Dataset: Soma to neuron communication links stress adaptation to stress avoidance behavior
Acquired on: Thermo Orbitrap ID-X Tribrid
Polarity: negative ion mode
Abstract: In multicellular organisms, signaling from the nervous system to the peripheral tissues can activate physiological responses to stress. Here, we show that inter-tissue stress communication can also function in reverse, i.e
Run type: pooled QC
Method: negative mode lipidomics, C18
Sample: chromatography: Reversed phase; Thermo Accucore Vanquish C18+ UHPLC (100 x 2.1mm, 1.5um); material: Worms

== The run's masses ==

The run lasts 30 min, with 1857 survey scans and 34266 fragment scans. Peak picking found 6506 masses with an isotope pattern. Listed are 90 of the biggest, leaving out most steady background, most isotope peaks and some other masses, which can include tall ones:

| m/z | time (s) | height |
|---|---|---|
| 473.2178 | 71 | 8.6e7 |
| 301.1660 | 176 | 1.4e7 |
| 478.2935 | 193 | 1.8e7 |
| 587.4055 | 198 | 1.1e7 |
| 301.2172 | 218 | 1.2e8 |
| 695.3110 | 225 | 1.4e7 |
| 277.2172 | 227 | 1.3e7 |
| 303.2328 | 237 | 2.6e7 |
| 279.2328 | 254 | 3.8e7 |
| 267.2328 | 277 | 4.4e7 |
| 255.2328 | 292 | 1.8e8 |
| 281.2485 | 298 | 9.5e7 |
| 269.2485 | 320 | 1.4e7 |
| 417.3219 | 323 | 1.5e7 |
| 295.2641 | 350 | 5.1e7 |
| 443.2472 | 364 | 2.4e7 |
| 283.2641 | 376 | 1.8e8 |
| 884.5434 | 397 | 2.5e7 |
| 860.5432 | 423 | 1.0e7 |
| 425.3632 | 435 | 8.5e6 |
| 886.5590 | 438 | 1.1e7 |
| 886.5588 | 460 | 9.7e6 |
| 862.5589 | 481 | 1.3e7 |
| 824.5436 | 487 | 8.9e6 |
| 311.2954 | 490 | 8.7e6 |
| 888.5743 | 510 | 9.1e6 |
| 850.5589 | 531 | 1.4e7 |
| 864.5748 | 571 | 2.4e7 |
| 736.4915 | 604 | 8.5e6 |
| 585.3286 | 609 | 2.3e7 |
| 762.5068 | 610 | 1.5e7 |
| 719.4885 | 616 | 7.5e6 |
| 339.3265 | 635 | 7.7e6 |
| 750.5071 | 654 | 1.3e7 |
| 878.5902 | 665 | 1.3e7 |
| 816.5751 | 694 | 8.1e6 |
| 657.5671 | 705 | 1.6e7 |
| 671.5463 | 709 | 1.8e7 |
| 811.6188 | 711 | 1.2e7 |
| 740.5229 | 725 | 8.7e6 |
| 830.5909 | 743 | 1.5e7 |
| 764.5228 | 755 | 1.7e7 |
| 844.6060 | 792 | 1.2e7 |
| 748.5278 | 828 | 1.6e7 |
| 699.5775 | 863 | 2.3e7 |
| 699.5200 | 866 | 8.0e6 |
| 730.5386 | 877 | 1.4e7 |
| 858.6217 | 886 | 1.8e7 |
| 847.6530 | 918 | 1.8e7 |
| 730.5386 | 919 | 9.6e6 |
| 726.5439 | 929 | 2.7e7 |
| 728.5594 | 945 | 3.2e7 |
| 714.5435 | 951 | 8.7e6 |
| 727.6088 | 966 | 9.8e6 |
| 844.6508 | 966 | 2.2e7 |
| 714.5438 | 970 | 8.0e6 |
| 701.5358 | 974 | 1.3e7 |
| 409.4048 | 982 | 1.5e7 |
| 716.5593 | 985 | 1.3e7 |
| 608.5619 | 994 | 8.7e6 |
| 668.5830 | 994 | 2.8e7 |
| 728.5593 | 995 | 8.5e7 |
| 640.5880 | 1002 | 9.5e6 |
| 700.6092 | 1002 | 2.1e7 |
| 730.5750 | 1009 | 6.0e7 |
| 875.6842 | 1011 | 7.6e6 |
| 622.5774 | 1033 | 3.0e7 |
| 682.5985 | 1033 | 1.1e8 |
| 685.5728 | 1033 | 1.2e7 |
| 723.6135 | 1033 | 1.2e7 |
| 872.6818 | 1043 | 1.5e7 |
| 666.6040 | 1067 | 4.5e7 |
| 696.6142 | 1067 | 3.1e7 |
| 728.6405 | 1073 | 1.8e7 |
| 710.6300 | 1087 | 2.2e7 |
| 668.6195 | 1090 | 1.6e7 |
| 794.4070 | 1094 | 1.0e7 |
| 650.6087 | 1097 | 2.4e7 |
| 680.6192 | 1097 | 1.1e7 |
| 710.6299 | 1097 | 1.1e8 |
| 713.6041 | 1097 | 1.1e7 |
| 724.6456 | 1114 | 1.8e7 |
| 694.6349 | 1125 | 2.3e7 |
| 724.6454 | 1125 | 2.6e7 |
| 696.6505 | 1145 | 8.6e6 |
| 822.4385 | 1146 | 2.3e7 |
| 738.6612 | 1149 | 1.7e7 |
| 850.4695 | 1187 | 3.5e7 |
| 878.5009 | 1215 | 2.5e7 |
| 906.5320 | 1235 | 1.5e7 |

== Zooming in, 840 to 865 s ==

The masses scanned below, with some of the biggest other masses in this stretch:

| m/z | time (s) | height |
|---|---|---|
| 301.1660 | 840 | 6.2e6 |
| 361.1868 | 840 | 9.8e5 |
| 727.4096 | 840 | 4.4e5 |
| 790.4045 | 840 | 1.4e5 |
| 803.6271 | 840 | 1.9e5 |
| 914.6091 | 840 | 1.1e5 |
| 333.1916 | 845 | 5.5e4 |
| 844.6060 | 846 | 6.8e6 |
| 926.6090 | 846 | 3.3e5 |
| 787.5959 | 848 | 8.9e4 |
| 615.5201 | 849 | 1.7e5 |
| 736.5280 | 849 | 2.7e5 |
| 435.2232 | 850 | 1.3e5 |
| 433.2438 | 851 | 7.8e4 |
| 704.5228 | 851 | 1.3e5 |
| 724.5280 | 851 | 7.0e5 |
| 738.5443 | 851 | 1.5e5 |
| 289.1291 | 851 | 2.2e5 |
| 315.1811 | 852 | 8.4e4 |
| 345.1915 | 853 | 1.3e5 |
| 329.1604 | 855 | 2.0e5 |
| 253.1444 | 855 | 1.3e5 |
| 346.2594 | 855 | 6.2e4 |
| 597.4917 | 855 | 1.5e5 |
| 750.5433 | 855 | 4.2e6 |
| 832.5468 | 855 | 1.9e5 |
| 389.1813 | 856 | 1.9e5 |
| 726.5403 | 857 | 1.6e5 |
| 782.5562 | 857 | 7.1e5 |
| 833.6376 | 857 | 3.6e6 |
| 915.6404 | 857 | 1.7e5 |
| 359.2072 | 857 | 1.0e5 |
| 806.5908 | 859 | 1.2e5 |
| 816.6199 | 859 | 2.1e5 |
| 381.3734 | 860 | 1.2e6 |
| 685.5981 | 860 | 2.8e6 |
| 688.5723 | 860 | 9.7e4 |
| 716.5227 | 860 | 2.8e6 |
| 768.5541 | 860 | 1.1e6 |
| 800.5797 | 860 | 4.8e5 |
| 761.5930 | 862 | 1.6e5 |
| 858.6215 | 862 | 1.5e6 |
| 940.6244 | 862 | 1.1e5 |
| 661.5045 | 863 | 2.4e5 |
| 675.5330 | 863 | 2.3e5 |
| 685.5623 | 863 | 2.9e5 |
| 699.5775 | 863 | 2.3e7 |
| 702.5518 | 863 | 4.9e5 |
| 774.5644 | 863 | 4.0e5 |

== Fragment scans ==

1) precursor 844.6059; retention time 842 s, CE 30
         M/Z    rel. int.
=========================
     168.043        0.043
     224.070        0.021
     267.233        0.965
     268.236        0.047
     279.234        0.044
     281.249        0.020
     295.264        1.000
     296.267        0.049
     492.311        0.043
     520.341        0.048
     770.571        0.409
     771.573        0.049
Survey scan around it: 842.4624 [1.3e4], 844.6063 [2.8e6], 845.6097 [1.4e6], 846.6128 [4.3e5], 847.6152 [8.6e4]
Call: PC 17:1_19:1, C44H84NO8P, [M+CH3COO]-; phosphatidylcholine by its class-specific fragments.
Assigned peaks: 168.043: C4H11NO4P-; 267.233: C17H31O2-; 279.234: C18H31O2-; 295.264: C19H35O2-; 520.341: C26H51NO7P-; 770.571: C43H81NO8P- (loss of C3H6O2)

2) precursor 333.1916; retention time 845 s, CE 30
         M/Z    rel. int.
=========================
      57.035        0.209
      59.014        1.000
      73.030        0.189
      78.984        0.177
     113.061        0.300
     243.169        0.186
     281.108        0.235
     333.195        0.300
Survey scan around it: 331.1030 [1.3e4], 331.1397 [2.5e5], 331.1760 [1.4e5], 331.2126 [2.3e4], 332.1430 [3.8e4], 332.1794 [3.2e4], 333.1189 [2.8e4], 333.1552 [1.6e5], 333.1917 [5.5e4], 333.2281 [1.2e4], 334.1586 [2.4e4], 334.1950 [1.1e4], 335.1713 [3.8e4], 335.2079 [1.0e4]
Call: The ion is C16H29O7-.
Assigned peaks: 57.035: C3H5O-; 59.014: C2H3O2-; 73.030: C3H5O2-; 113.061: C6H9O2-; 333.195: C16H29O7- (precursor)

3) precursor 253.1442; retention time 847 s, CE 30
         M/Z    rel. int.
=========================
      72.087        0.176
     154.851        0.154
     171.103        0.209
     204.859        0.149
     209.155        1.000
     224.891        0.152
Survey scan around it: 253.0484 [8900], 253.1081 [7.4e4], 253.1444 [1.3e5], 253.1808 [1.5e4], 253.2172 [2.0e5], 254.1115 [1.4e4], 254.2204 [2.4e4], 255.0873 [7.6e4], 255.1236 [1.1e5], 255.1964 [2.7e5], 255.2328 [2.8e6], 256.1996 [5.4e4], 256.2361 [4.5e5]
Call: Likely formula C14H22O4 ([M-H]-, ion C14H21O4-).
Candidates for C14H22O4 [M-H]-, with the chance of each: C=C1C(=O)OC(CCCCCCCC)C1C(=O)O (29%); 4-methyl-2-octyl-5-oxo-2H-furan-3-carboxylic acid, CCCCCCCCC1OC(=O)C(C)=C1C(=O)O (4%); not listed (67%)
Assigned peaks: 171.103: C9H15O3- (loss of C5H6O); 209.155: C13H21O2- (loss of CO2)

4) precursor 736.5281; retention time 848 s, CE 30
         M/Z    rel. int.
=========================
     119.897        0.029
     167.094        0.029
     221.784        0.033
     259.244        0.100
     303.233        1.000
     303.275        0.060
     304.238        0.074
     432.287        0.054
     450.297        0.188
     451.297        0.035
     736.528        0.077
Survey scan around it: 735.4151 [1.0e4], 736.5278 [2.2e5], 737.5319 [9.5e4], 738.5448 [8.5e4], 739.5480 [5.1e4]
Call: Likely formula C42H76NO7P ([M-H]-, ion C42H75NO7P-).
Assigned peaks: 303.233: C20H31O2-; 736.528: C42H75NO7P- (precursor)

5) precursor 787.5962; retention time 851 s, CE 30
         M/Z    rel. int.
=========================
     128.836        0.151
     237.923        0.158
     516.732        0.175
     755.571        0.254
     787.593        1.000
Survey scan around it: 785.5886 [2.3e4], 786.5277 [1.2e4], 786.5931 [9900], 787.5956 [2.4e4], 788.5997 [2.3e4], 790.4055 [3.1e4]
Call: Best ion formula, uncertain: C43H84N2O8P-.

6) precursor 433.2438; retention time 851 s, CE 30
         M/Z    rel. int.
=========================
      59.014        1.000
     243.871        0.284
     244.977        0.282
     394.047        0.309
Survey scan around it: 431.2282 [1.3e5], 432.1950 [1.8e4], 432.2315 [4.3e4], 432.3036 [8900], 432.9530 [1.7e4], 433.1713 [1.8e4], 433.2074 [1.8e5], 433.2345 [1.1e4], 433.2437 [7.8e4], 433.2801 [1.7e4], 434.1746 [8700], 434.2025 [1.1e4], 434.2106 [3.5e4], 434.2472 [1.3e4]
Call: Best ion formula, uncertain: C21H37O9-. This scan alone may not settle the call. The spectrum may be mixed.
Assigned peaks: 59.014: C2H3O2-

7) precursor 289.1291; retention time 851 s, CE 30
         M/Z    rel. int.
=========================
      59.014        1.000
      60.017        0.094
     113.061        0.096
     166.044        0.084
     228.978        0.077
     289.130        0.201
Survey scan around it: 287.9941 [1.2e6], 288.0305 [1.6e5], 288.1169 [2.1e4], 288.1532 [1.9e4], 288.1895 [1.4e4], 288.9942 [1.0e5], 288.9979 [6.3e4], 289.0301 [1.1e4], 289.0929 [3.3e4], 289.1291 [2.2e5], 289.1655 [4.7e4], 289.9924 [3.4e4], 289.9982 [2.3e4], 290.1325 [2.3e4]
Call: Best ion formula, uncertain: C13H21O7-. The spectrum may be mixed.
Assigned peaks: 59.014: C2H3O2-; 113.061: C6H9O2- (loss of C7H12O5); 289.130: C13H21O7- (precursor)

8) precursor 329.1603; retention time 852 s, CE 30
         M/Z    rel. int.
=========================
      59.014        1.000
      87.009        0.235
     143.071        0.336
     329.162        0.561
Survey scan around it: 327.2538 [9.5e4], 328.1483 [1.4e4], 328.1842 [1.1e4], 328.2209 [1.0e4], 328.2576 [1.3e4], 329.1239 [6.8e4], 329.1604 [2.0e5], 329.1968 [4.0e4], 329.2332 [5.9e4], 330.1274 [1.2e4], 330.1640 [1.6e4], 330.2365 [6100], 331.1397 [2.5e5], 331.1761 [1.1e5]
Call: Best ion formula, uncertain: C16H25O7-. This scan alone may not settle the call.
Assigned peaks: 59.014: C2H3O2-; 87.009: C3H3O3-; 143.071: C7H11O3- (loss of C9H14O4); 329.162: C16H25O7- (precursor)

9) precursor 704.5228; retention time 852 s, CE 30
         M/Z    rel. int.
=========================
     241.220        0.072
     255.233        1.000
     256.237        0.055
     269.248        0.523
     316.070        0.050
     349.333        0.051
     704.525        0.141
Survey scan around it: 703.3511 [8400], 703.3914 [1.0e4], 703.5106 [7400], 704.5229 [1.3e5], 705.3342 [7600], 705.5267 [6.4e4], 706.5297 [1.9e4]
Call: [M-H]- of PE 33:0, C38H76NO8P.
Assigned peaks: 255.233: C16H31O2-; 269.248: C17H33O2-; 704.525: C38H75NO8P- (precursor)

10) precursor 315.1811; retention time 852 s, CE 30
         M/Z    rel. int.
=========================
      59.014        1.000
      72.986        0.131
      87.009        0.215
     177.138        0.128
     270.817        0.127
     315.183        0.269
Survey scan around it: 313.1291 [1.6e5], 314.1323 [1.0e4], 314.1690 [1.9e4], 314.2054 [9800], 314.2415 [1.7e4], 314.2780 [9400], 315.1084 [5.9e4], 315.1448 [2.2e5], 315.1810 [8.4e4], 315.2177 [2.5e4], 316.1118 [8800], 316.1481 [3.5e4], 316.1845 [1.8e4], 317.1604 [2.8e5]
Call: Best ion formula, uncertain: C16H27O6-. The spectrum may be mixed.
Assigned peaks: 59.014: C2H3O2-; 87.009: C3H3O3-; 315.183: C16H27O6- (precursor)

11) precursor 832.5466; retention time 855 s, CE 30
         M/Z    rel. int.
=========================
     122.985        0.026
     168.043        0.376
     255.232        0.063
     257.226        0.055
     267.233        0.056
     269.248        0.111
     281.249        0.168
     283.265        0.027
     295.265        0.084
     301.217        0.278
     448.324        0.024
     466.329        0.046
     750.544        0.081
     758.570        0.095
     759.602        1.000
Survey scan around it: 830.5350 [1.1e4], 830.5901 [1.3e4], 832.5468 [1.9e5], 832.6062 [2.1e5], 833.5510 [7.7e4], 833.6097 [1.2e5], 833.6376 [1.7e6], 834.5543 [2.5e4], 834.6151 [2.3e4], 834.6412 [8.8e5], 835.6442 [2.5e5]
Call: Best ion formula, uncertain: C45H80NNaO9P-. Another ion of the same compound would help confirm this. Some main peaks are unassigned, so the spectrum may be mixed. The spectrum may be mixed.

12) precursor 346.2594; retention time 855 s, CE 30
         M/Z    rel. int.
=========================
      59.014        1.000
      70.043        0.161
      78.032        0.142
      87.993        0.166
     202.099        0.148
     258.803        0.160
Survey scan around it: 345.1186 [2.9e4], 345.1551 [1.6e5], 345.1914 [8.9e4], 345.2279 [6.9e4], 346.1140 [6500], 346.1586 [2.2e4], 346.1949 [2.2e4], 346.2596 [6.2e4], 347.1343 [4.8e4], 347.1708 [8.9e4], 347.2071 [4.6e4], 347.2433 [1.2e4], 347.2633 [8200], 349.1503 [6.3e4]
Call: Best ion formula, uncertain: C18H36NO5-.
Assigned peaks: 59.014: C2H3O2-

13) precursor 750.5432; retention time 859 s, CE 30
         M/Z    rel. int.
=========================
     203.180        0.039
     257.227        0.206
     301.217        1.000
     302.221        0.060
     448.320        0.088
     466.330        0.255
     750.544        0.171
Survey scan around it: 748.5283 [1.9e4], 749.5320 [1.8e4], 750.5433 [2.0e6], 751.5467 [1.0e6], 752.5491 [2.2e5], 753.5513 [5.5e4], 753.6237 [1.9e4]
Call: Likely formula C43H78NO7P ([M-H]-, ion C43H77NO7P-).
Assigned peaks: 257.227: C19H29-; 301.217: C20H29O2-; 448.320: C23H47NO5P-; 466.330: C23H49NO6P-; 750.544: C43H77NO7P- (precursor)

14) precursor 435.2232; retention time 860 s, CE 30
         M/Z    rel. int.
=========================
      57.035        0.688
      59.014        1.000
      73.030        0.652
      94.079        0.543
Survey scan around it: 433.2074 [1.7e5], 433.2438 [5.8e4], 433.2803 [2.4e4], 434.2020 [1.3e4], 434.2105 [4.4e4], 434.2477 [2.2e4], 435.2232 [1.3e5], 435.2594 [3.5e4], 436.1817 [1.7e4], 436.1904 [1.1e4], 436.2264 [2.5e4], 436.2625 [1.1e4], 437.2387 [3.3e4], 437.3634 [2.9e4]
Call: The ion is C20H35O10-.
Assigned peaks: 57.035: C3H5O-; 59.014: C2H3O2-; 73.030: C3H5O2-

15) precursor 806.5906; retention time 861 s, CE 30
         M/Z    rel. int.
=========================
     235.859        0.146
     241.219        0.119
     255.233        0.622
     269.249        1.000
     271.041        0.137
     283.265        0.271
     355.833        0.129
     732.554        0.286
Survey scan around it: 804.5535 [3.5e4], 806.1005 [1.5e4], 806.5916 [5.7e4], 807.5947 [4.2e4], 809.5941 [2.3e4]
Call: Fragments are those of a phosphatidylcholine. Mass fits PC 16:0_17:0, C41H82NO8P, as [M+CH3COO]-.
Assigned peaks: 255.233: C16H31O2-; 269.249: C17H33O2-; 283.265: C18H35O2-; 732.554: C40H79NO8P- (loss of C3H6O2)

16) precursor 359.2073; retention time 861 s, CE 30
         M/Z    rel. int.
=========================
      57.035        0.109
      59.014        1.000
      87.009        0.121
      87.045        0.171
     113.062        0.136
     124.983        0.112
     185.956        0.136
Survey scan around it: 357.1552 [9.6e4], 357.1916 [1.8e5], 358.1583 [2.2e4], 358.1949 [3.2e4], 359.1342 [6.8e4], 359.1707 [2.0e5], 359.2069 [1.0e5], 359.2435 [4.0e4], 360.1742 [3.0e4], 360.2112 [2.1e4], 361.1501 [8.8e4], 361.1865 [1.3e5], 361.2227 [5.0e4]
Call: The ion is C18H31O7-.
Assigned peaks: 57.035: C3H5O-; 59.014: C2H3O2-; 87.009: C3H3O3-; 87.045: C4H7O2-

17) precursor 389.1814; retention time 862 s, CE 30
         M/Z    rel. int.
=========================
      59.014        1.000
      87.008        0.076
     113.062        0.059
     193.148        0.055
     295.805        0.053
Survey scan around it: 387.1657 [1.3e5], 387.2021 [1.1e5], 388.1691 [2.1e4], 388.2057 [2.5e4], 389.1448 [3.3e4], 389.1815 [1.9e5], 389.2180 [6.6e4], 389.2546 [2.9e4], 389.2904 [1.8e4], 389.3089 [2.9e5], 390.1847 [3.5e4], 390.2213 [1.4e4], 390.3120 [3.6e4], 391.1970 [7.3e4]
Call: The ion is C18H29O9-.
Assigned peaks: 59.014: C2H3O2-; 87.008: C3H3O3-

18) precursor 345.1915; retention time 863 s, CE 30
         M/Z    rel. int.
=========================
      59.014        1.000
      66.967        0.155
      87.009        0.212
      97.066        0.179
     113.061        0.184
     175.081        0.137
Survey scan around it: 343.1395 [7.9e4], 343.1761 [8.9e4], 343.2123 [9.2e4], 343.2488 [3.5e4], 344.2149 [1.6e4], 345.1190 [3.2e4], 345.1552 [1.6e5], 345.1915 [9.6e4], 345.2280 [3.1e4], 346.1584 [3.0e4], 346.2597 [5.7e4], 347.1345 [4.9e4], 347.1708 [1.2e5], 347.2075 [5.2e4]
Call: The ion is C17H29O7-.
Assigned peaks: 59.014: C2H3O2-; 87.009: C3H3O3-; 97.066: C6H9O-; 113.061: C6H9O2-

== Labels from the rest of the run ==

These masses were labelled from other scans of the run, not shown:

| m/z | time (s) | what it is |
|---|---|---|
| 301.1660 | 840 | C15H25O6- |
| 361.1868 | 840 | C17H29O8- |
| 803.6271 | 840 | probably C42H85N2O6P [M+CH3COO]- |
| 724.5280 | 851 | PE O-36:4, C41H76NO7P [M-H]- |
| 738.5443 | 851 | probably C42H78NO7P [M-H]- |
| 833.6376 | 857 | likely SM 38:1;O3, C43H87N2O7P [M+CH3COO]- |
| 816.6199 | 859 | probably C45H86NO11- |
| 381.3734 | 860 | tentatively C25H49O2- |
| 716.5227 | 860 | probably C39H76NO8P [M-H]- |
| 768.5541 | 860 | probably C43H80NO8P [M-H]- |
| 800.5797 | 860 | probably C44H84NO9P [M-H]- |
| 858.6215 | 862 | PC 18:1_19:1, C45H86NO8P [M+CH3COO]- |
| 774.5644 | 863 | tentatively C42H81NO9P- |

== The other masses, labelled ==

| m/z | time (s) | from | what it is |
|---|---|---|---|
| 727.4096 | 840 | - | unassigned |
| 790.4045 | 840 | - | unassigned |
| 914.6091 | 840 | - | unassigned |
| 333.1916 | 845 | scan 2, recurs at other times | C16H29O7- (perhaps background, or a peak's tail) |
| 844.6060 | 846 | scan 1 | PC 17:1_19:1, C44H84NO8P [M+CH3COO]- |
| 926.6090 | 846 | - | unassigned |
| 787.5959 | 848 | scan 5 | tentatively C43H84N2O8P- |
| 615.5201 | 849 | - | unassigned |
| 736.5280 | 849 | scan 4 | probably C42H76NO7P [M-H]- |
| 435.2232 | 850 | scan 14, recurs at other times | C20H35O10- (perhaps background, or a peak's tail) |
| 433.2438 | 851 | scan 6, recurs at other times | tentatively C21H37O9- (the spectrum may be mixed) (perhaps background, or a peak's tail) |
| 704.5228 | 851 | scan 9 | PE 33:0, C38H76NO8P [M-H]- |
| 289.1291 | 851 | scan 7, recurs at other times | tentatively C13H21O7- (the spectrum may be mixed) (perhaps background, or a peak's tail) |
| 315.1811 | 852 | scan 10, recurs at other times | tentatively C16H27O6- (the spectrum may be mixed) (perhaps background, or a peak's tail) |
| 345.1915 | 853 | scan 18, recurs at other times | C17H29O7- (perhaps background, or a peak's tail) |
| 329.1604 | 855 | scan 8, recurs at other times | tentatively C16H25O7- (perhaps background, or a peak's tail) |
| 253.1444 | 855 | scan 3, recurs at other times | probably C14H22O4 [M-H]- (perhaps background, or a peak's tail) |
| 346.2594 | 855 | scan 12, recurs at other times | tentatively C18H36NO5- (perhaps background, or a peak's tail) |
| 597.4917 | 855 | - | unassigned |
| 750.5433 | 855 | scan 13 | probably C43H78NO7P [M-H]- |
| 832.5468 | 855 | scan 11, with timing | probably [M-H+CH3COONa]- of the molecule that gives 750.5433 (C43H78NO7P) |
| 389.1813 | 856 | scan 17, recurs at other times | C18H29O9- (perhaps background, or a peak's tail) |
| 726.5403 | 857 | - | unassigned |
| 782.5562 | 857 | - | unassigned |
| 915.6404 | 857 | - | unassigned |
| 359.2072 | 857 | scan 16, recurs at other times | C18H31O7- (perhaps background, or a peak's tail) |
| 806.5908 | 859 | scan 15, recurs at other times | PC 16:0_17:0, C41H82NO8P [M+CH3COO]- (perhaps background, or a peak's tail) |
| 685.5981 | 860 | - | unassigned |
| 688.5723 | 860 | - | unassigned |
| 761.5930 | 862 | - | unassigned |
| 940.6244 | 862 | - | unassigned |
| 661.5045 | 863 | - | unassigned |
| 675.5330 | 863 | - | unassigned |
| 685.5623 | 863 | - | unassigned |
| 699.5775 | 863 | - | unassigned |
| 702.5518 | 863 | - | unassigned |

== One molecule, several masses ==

- At 855 s, 2 masses probably come from one molecule, C43H78NO7P: 750.5433 [M-H]- and 832.5468 [M-H+CH3COONa]-.